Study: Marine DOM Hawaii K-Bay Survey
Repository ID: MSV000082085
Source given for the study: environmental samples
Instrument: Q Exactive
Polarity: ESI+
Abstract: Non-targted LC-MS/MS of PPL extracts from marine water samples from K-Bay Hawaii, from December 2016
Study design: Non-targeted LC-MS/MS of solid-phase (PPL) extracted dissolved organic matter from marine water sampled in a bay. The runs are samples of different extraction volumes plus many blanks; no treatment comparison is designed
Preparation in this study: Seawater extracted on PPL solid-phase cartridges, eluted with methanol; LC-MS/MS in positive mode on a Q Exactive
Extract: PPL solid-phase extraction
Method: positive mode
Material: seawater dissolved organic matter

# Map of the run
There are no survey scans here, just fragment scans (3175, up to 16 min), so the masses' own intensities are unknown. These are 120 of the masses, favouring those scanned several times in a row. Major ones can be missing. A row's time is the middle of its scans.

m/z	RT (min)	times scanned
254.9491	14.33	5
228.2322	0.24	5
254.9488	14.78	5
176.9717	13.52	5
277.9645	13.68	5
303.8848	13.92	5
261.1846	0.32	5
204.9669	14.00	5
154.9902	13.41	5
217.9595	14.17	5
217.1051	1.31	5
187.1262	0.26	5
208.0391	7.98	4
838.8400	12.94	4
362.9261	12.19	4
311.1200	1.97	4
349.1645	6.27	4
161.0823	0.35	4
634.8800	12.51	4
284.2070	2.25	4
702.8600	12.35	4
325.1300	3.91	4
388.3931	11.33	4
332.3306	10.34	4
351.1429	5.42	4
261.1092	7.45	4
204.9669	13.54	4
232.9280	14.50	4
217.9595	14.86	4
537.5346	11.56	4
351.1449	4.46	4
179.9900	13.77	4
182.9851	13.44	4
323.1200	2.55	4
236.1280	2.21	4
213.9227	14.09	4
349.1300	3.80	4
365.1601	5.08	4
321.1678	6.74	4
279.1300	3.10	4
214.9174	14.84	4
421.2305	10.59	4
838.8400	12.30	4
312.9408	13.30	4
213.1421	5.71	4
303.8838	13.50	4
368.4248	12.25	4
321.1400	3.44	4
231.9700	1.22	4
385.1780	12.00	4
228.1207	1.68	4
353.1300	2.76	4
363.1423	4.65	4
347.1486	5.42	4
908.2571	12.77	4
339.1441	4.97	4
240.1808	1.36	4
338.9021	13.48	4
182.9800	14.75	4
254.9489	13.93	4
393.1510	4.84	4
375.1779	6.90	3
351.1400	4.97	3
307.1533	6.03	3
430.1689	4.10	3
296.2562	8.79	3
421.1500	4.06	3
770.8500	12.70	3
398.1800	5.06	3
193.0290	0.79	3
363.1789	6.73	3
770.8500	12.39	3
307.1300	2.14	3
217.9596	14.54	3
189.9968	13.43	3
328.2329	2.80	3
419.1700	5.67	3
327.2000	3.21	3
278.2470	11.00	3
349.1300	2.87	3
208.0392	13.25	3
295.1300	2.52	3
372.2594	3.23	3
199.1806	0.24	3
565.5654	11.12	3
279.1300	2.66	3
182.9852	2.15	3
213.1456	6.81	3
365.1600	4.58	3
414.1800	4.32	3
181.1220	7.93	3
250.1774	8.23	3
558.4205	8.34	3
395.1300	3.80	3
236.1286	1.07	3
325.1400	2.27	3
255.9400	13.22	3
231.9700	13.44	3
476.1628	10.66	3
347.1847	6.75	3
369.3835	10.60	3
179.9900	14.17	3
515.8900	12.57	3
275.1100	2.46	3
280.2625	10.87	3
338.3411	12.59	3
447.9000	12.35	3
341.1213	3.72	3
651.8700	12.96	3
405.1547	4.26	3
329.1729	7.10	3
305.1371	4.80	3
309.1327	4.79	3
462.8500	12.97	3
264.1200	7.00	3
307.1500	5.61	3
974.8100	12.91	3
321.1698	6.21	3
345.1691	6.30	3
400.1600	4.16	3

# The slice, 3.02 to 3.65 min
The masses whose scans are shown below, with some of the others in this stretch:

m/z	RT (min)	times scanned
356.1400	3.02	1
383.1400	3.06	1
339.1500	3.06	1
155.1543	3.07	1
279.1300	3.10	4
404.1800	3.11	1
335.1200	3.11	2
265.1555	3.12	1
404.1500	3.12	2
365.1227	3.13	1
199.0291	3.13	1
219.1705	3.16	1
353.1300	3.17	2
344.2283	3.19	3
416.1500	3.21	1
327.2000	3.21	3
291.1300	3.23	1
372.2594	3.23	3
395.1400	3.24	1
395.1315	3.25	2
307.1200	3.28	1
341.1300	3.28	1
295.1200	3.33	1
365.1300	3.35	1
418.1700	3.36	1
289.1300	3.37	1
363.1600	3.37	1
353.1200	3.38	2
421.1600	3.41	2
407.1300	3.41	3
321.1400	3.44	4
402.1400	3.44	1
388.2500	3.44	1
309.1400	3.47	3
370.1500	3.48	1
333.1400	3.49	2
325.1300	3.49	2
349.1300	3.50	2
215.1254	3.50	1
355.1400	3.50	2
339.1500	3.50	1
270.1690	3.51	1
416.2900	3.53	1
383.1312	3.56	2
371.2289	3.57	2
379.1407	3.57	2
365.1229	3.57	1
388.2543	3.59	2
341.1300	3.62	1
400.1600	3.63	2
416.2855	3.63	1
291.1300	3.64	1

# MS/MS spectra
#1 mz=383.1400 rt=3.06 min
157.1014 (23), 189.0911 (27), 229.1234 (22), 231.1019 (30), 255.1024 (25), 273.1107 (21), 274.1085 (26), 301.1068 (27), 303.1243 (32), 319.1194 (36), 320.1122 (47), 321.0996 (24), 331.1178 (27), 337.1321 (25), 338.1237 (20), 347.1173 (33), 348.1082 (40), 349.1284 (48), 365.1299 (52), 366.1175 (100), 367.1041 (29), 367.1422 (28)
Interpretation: Likely metal adduct ion.

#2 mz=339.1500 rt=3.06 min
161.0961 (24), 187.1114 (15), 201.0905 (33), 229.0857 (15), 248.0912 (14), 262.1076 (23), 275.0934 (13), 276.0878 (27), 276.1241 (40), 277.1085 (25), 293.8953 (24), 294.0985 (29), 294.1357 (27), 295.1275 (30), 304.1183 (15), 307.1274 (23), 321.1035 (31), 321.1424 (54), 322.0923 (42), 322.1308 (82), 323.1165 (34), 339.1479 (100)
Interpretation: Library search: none. Formula: undetermined.

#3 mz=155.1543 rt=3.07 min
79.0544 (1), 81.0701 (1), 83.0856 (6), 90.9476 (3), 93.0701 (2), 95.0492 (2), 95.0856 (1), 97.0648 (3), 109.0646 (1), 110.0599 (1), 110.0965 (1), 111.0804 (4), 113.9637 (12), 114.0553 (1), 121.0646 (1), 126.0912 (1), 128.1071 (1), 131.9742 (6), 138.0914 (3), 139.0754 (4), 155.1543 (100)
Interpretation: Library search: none. Formula: undetermined. Low-mass fragments fit 110.0965 C7H12N+, 95.0856 C7H11+, 83.0856 C6H11+, 81.0701 C6H9+.

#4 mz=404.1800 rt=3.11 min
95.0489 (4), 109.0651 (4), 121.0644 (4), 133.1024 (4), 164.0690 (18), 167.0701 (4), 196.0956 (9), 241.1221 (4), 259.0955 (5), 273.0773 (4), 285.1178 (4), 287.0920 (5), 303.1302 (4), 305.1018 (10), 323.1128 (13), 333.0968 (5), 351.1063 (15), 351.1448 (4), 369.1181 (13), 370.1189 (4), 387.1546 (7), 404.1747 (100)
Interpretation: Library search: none. Formula: undetermined. Precursor loses NH3 to 387.1546. Low-mass fragments fit 109.0651 C7H9O+.

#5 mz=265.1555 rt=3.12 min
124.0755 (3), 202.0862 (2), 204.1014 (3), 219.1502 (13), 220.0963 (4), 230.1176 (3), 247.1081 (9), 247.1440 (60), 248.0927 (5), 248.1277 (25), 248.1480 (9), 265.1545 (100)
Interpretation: Composition C14H21N2O3+; not identified further.
Peak assignments: 124.0755 C7H10NO+ (C7H11NO2 lost) | 202.0862 C12H12NO2+ | 204.1014 C12H14NO2+ (C2H7NO lost) | 219.1502 C13H19N2O+ (CH2O2 lost) | 220.0963 C12H14NO3+ (C2H7N lost) | 230.1176 C14H16NO2+ (H2O + NH3 lost) | 247.1440 C14H19N2O2+ (H2O lost) | 248.1277 C14H18NO3+ (NH3 lost) | 265.1545 C14H21N2O3+ (precursor)

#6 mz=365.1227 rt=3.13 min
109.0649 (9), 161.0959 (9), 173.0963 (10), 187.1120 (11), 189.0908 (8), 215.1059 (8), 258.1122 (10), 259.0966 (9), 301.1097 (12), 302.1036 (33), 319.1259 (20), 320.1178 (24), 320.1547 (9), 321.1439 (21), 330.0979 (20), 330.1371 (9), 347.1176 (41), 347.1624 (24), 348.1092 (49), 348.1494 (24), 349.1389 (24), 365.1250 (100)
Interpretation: Ion formula probably C18H21O8+. The call may need more than this one scan.

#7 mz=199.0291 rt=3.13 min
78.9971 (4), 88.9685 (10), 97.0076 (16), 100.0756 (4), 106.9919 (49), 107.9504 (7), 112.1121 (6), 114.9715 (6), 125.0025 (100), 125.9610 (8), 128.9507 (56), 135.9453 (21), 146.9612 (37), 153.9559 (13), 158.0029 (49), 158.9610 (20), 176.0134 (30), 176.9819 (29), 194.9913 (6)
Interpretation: Likely inorganic or metal-containing ion. This scan alone may not settle the call.

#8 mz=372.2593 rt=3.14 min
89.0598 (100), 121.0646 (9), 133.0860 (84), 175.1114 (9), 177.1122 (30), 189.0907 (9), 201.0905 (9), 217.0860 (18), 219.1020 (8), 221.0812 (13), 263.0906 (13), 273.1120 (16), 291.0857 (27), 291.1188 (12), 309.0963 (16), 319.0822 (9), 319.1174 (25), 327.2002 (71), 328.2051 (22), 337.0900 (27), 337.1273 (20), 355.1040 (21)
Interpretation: Likely formula C16H34O8 ([M+NH4]+, ion C16H38NO8+). Likely class: Organooxygen compounds.
Ranked candidates for C16H34O8 [M+NH4]+: CCOCCOCCOCCOCCOCCOCCOCCO 20% | none of these 80%
Peak assignments: 89.0598 C4H9O2+ | 121.0646 C8H9O+ | 133.0860 C6H13O3+ | 175.1114 C12H15O+ | 177.1122 C8H17O4+ | 189.0907 C12H13O2+ | 327.2002 C14H31O8+ (C2H7N lost)

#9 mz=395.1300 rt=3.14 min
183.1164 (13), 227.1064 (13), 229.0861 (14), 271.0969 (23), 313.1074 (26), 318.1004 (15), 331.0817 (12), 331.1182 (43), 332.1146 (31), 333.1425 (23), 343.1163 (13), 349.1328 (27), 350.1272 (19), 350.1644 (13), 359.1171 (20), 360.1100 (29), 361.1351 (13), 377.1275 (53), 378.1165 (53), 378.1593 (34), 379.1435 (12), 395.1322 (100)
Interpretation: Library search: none. Formula: undetermined.

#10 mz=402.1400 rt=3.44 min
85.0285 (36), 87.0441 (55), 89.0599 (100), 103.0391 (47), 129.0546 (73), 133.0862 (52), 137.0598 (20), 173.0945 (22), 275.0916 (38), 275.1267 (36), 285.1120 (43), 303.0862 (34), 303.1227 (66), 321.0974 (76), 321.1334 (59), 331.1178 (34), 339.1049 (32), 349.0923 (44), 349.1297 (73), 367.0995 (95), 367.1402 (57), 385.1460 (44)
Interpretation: Composition C17H24NO10+; not identified further.
Peak assignments: 85.0285 C4H5O2+ | 87.0441 C4H7O2+ | 89.0599 C4H9O2+ | 103.0391 C4H7O3+ | 129.0546 C6H9O3+ | 133.0862 C6H13O3+ | 137.0598 C8H9O2+ | 275.0916 C15H15O5+ | 275.1267 C16H19O4+ (CH5NO6 lost) | 303.0862 C16H15O6+ | 321.0974 C16H17O7+ | 349.0923 C17H17O8+ (2 H2O + NH3 lost)

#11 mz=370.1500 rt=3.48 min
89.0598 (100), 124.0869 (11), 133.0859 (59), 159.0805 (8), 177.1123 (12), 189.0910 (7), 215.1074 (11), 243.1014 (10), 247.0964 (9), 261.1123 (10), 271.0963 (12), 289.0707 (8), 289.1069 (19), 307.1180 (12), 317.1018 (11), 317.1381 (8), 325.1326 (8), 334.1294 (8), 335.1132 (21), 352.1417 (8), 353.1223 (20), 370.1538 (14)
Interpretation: Likely formula C17H20O8 ([M+NH4]+, ion C17H24NO8+).
Peak assignments: 89.0598 C4H9O2+ | 133.0859 C6H13O3+ | 159.0805 C11H11O+ | 177.1123 C8H17O4+ (C9H7NO4 lost) | 189.0910 C12H13O2+ (C5H11NO6 lost) | 215.1074 C14H15O2+ (C3H9NO6 lost) | 243.1014 C15H15O3+ | 247.0964 C14H15O4+ (C3H9NO4 lost) | 261.1123 C15H17O4+ (C2H7NO4 lost) | 271.0963 C16H15O4+ | 289.0707 C15H13O6+ | 289.1069 C16H17O5+ | 307.1180 C16H19O6+ (CH5NO2 lost) | 317.1018 C17H17O6+ (2 H2O + NH3 lost) | 334.1294 C17H20NO6+ (2 H2O lost) | 335.1132 C17H19O7+ (H2O + NH3 lost) | 353.1223 C17H21O8+ (NH3 lost) | 370.1538 C17H24NO8+ (precursor)

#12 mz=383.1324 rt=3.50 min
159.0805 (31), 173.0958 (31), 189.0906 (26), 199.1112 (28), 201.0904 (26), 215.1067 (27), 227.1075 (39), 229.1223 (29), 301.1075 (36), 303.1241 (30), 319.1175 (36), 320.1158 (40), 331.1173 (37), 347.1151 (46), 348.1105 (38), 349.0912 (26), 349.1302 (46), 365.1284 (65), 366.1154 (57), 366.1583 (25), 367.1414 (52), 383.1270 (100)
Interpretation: Likely calcium adduct ion: CaC16H27N2O4S+.

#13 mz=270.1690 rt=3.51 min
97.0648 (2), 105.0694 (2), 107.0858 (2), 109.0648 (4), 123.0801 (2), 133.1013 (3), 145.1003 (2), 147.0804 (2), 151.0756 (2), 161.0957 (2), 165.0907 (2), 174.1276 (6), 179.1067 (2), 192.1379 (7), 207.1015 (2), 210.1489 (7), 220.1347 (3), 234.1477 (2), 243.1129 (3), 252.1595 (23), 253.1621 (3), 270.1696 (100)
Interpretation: Ion formula probably C14H24NO4+.
Peak assignments: 97.0648 C6H9O+ (C8H15NO3 lost) | 105.0694 C8H9+ (C6H15NO4 lost) | 107.0858 C8H11+ (C6H13NO4 lost) | 109.0648 C7H9O+ (C7H15NO3 lost) | 123.0801 C8H11O+ (C6H13NO3 lost) | 133.1013 C10H13+ (C4H11NO4 lost) | 145.1003 C11H13+ | 147.0804 C10H11O+ | 151.0756 C9H11O2+ (C5H13NO2 lost) | 161.0957 C11H13O+ | 165.0907 C10H13O2+ (C4H11NO2 lost) | 174.1276 C12H16N+ | 179.1067 C11H15O2+ (C3H9NO2 lost) | 192.1379 C12H18NO+ (C2H6O3 lost) | 207.1015 C12H15O3+ | 210.1489 C12H20NO2+ (C2H4O2 lost) | 220.1347 C13H18NO2+ | 234.1477 C14H20NO2+ (2 H2O lost) | 252.1595 C14H22NO3+ (H2O lost) | 270.1696 C14H24NO4+ (precursor)

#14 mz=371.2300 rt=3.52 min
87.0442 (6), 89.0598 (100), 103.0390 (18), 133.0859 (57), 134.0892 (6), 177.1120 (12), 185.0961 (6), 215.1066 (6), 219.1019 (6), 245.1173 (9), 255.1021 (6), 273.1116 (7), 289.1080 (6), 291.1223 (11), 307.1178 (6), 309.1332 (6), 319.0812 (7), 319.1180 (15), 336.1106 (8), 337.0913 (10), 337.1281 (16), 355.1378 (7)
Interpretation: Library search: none. Formula: undetermined. Low-mass fragments fit 103.0390 C4H7O3+, 89.0598 C4H9O2+, 87.0442 C4H7O2+. Possible markers: 89.0598 (polyethylene glycol unit).

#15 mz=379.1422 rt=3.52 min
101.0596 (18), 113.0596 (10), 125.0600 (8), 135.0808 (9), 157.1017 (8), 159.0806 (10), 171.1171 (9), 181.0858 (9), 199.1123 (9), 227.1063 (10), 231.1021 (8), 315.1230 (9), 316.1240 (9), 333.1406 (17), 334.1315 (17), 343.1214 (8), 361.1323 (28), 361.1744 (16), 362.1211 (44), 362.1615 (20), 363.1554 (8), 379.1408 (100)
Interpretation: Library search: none. Formula: undetermined. Precursor loses H2O to 361.1323, 2 H2O to 343.1214. Low-mass fragments fit 171.1171 C13H15+, 157.1017 C12H13+, 135.0808 C9H11O+, 125.0600 C7H9O2+.

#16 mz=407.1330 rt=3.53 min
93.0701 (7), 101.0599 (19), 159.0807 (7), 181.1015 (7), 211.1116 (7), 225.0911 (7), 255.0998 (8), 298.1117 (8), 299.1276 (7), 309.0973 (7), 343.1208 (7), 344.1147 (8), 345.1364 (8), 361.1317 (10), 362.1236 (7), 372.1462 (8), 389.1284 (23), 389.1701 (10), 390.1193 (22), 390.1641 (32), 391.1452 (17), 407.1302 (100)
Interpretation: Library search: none. Formula: undetermined. Low-mass fragments fit 101.0599 C5H9O2+, 93.0701 C7H9+.

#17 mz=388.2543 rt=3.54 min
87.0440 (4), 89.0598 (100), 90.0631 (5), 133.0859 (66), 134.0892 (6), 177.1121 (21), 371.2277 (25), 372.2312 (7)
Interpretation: Likely Octaethylene glycol, OCCOCCOCCOCCOCCOCCOCCOCCO (C16H34O9, [M+NH4]+). Likely class: Organooxygen compounds.
Ranked candidates for C16H34O9 [M+NH4]+: Octaethylene glycol, OCCOCCOCCOCCOCCOCCOCCOCCO 90% | none of these 10%
Peak assignments: 87.0440 C4H7O2+ | 89.0598 C4H9O2+ (*CCOCCO) | 133.0859 C6H13O3+ (*CCOCCOCCO) | 177.1121 C8H17O4+ (*CCOCCOCCOCCO) | 371.2277 C16H35O9+ (NH3 lost)

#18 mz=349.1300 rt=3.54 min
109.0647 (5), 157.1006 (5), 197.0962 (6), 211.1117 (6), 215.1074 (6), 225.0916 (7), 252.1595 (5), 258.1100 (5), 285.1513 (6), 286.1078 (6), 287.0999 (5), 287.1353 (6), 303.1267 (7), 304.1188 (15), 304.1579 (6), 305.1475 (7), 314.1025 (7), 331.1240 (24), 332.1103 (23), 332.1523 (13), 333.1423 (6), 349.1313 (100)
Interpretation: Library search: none. Formula: undetermined. Low-mass fragments fit 157.1006 C12H13+.

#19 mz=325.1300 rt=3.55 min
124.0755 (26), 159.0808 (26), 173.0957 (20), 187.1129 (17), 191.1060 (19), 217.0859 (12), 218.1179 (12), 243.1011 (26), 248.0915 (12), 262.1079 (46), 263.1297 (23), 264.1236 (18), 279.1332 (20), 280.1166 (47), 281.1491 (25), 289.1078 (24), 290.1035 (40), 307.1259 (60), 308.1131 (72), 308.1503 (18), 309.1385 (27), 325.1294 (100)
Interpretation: Likely calcium adduct ion: CaC13H23N3O4+.

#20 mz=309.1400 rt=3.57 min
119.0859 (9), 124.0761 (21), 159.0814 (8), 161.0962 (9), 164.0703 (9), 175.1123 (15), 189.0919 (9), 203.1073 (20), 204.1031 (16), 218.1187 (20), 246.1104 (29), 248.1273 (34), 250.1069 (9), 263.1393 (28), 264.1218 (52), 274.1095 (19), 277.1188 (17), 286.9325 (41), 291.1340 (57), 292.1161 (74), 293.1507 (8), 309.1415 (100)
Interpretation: Likely calcium adduct ion: CaC12H29O4S+.

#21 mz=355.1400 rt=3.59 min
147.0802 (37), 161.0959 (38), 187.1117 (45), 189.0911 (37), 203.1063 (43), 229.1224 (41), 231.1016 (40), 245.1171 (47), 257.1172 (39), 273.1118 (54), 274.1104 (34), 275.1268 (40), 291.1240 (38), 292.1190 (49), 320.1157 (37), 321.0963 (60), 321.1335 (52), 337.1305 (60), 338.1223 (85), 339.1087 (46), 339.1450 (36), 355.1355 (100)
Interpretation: Likely metal adduct ion.

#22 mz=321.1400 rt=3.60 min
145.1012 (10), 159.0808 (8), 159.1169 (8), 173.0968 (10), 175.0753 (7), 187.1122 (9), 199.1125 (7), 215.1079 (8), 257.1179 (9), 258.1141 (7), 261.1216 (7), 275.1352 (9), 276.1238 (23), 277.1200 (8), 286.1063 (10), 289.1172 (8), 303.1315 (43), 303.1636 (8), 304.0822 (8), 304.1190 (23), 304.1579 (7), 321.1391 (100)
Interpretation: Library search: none. Formula: undetermined. Precursor loses CH2O2 to 275.1352.

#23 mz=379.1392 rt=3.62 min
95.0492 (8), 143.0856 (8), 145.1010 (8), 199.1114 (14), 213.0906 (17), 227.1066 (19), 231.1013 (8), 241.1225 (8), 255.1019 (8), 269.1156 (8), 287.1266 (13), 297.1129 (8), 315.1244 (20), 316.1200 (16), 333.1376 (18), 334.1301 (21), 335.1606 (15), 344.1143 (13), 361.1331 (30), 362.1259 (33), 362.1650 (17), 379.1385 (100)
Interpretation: Ion formula probably C19H23O8+.
Peak assignments: 95.0492 C6H7O+ | 143.0856 C11H11+ | 145.1010 C11H13+ | 199.1114 C14H15O+ (C5H8O7 lost) | 213.0906 C14H13O2+ (C5H10O6 lost) | 227.1066 C15H15O2+ (C4H8O6 lost) | 231.1013 C14H15O3+ (C5H8O5 lost) | 241.1225 C16H17O2+ (C3H6O6 lost) | 255.1019 C16H15O3+ (C3H8O5 lost) | 269.1156 C17H17O3+ (C2H6O5 lost) | 287.1266 C17H19O4+ (C2H4O4 lost) | 297.1129 C18H17O4+ | 315.1244 C18H19O5+ (CH2O2 + H2O lost) | 379.1385 C19H23O8+ (precursor)

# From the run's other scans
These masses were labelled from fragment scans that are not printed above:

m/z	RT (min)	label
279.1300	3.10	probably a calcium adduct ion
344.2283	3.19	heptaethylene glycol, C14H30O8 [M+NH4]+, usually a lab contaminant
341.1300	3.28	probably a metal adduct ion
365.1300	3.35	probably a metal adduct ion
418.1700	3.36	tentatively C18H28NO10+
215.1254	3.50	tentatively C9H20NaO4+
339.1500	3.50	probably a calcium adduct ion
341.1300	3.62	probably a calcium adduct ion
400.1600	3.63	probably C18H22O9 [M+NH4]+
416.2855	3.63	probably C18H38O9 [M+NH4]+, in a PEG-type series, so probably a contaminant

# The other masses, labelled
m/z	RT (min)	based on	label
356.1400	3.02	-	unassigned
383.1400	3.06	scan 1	probably a metal adduct ion
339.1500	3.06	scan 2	unassigned
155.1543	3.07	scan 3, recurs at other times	unassigned (perhaps background, or a peak's tail)
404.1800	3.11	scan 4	unassigned
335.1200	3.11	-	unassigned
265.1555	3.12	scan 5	C14H21N2O3+
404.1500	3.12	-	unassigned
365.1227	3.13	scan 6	tentatively C18H21O8+
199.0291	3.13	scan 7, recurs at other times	probably an inorganic or metal-containing ion (perhaps background, or a peak's tail)
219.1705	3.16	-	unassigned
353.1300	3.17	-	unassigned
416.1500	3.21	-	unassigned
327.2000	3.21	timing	probably [M+H]+ of the molecule that gives 344.2283 (heptaethylene glycol), usually a lab contaminant
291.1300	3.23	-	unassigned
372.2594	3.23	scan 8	probably C16H34O8 [M+NH4]+, in a PEG-type series, so probably a contaminant
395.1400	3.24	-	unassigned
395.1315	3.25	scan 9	unassigned
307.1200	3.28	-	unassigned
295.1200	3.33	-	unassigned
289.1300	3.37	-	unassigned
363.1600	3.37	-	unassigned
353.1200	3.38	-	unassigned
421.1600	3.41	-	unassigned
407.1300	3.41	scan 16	unassigned
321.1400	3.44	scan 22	unassigned
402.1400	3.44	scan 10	C17H24NO10+
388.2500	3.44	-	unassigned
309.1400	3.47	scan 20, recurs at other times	probably a calcium adduct ion (perhaps background, or a peak's tail)
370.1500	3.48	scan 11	probably C17H20O8 [M+NH4]+
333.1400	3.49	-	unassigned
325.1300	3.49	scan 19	probably a calcium adduct ion
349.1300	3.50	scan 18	unassigned
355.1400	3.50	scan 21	probably a metal adduct ion
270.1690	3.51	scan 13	tentatively C14H24NO4+
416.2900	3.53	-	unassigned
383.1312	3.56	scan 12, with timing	probably [M+H]+ of the molecule that gives 400.1600 (C18H22O9)
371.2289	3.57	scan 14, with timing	probably [M+H]+ of the molecule that gives 388.2543 (likely Octaethylene glycol), usually a lab contaminant
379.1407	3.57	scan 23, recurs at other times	tentatively C19H23O8+ (perhaps background, or a peak's tail)
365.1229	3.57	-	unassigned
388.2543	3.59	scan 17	likely Octaethylene glycol, C16H34O9 [M+NH4]+, usually a lab contaminant
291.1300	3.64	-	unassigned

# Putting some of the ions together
- At 3.19 min, 2 masses probably come from one molecule, heptaethylene glycol (C14H30O8), usually a lab contaminant: 344.2283 [M+NH4]+ and 327.2000 [M+H]+.
- At 3.59 min, 2 masses probably come from one molecule, likely Octaethylene glycol (C16H34O9), usually a lab contaminant: 388.2543 [M+NH4]+ and 371.2289 [M+H]+.
- At 3.63 min, 2 masses probably come from one molecule, C18H22O9: 400.1600 [M+NH4]+ and 383.1312 [M+H]+.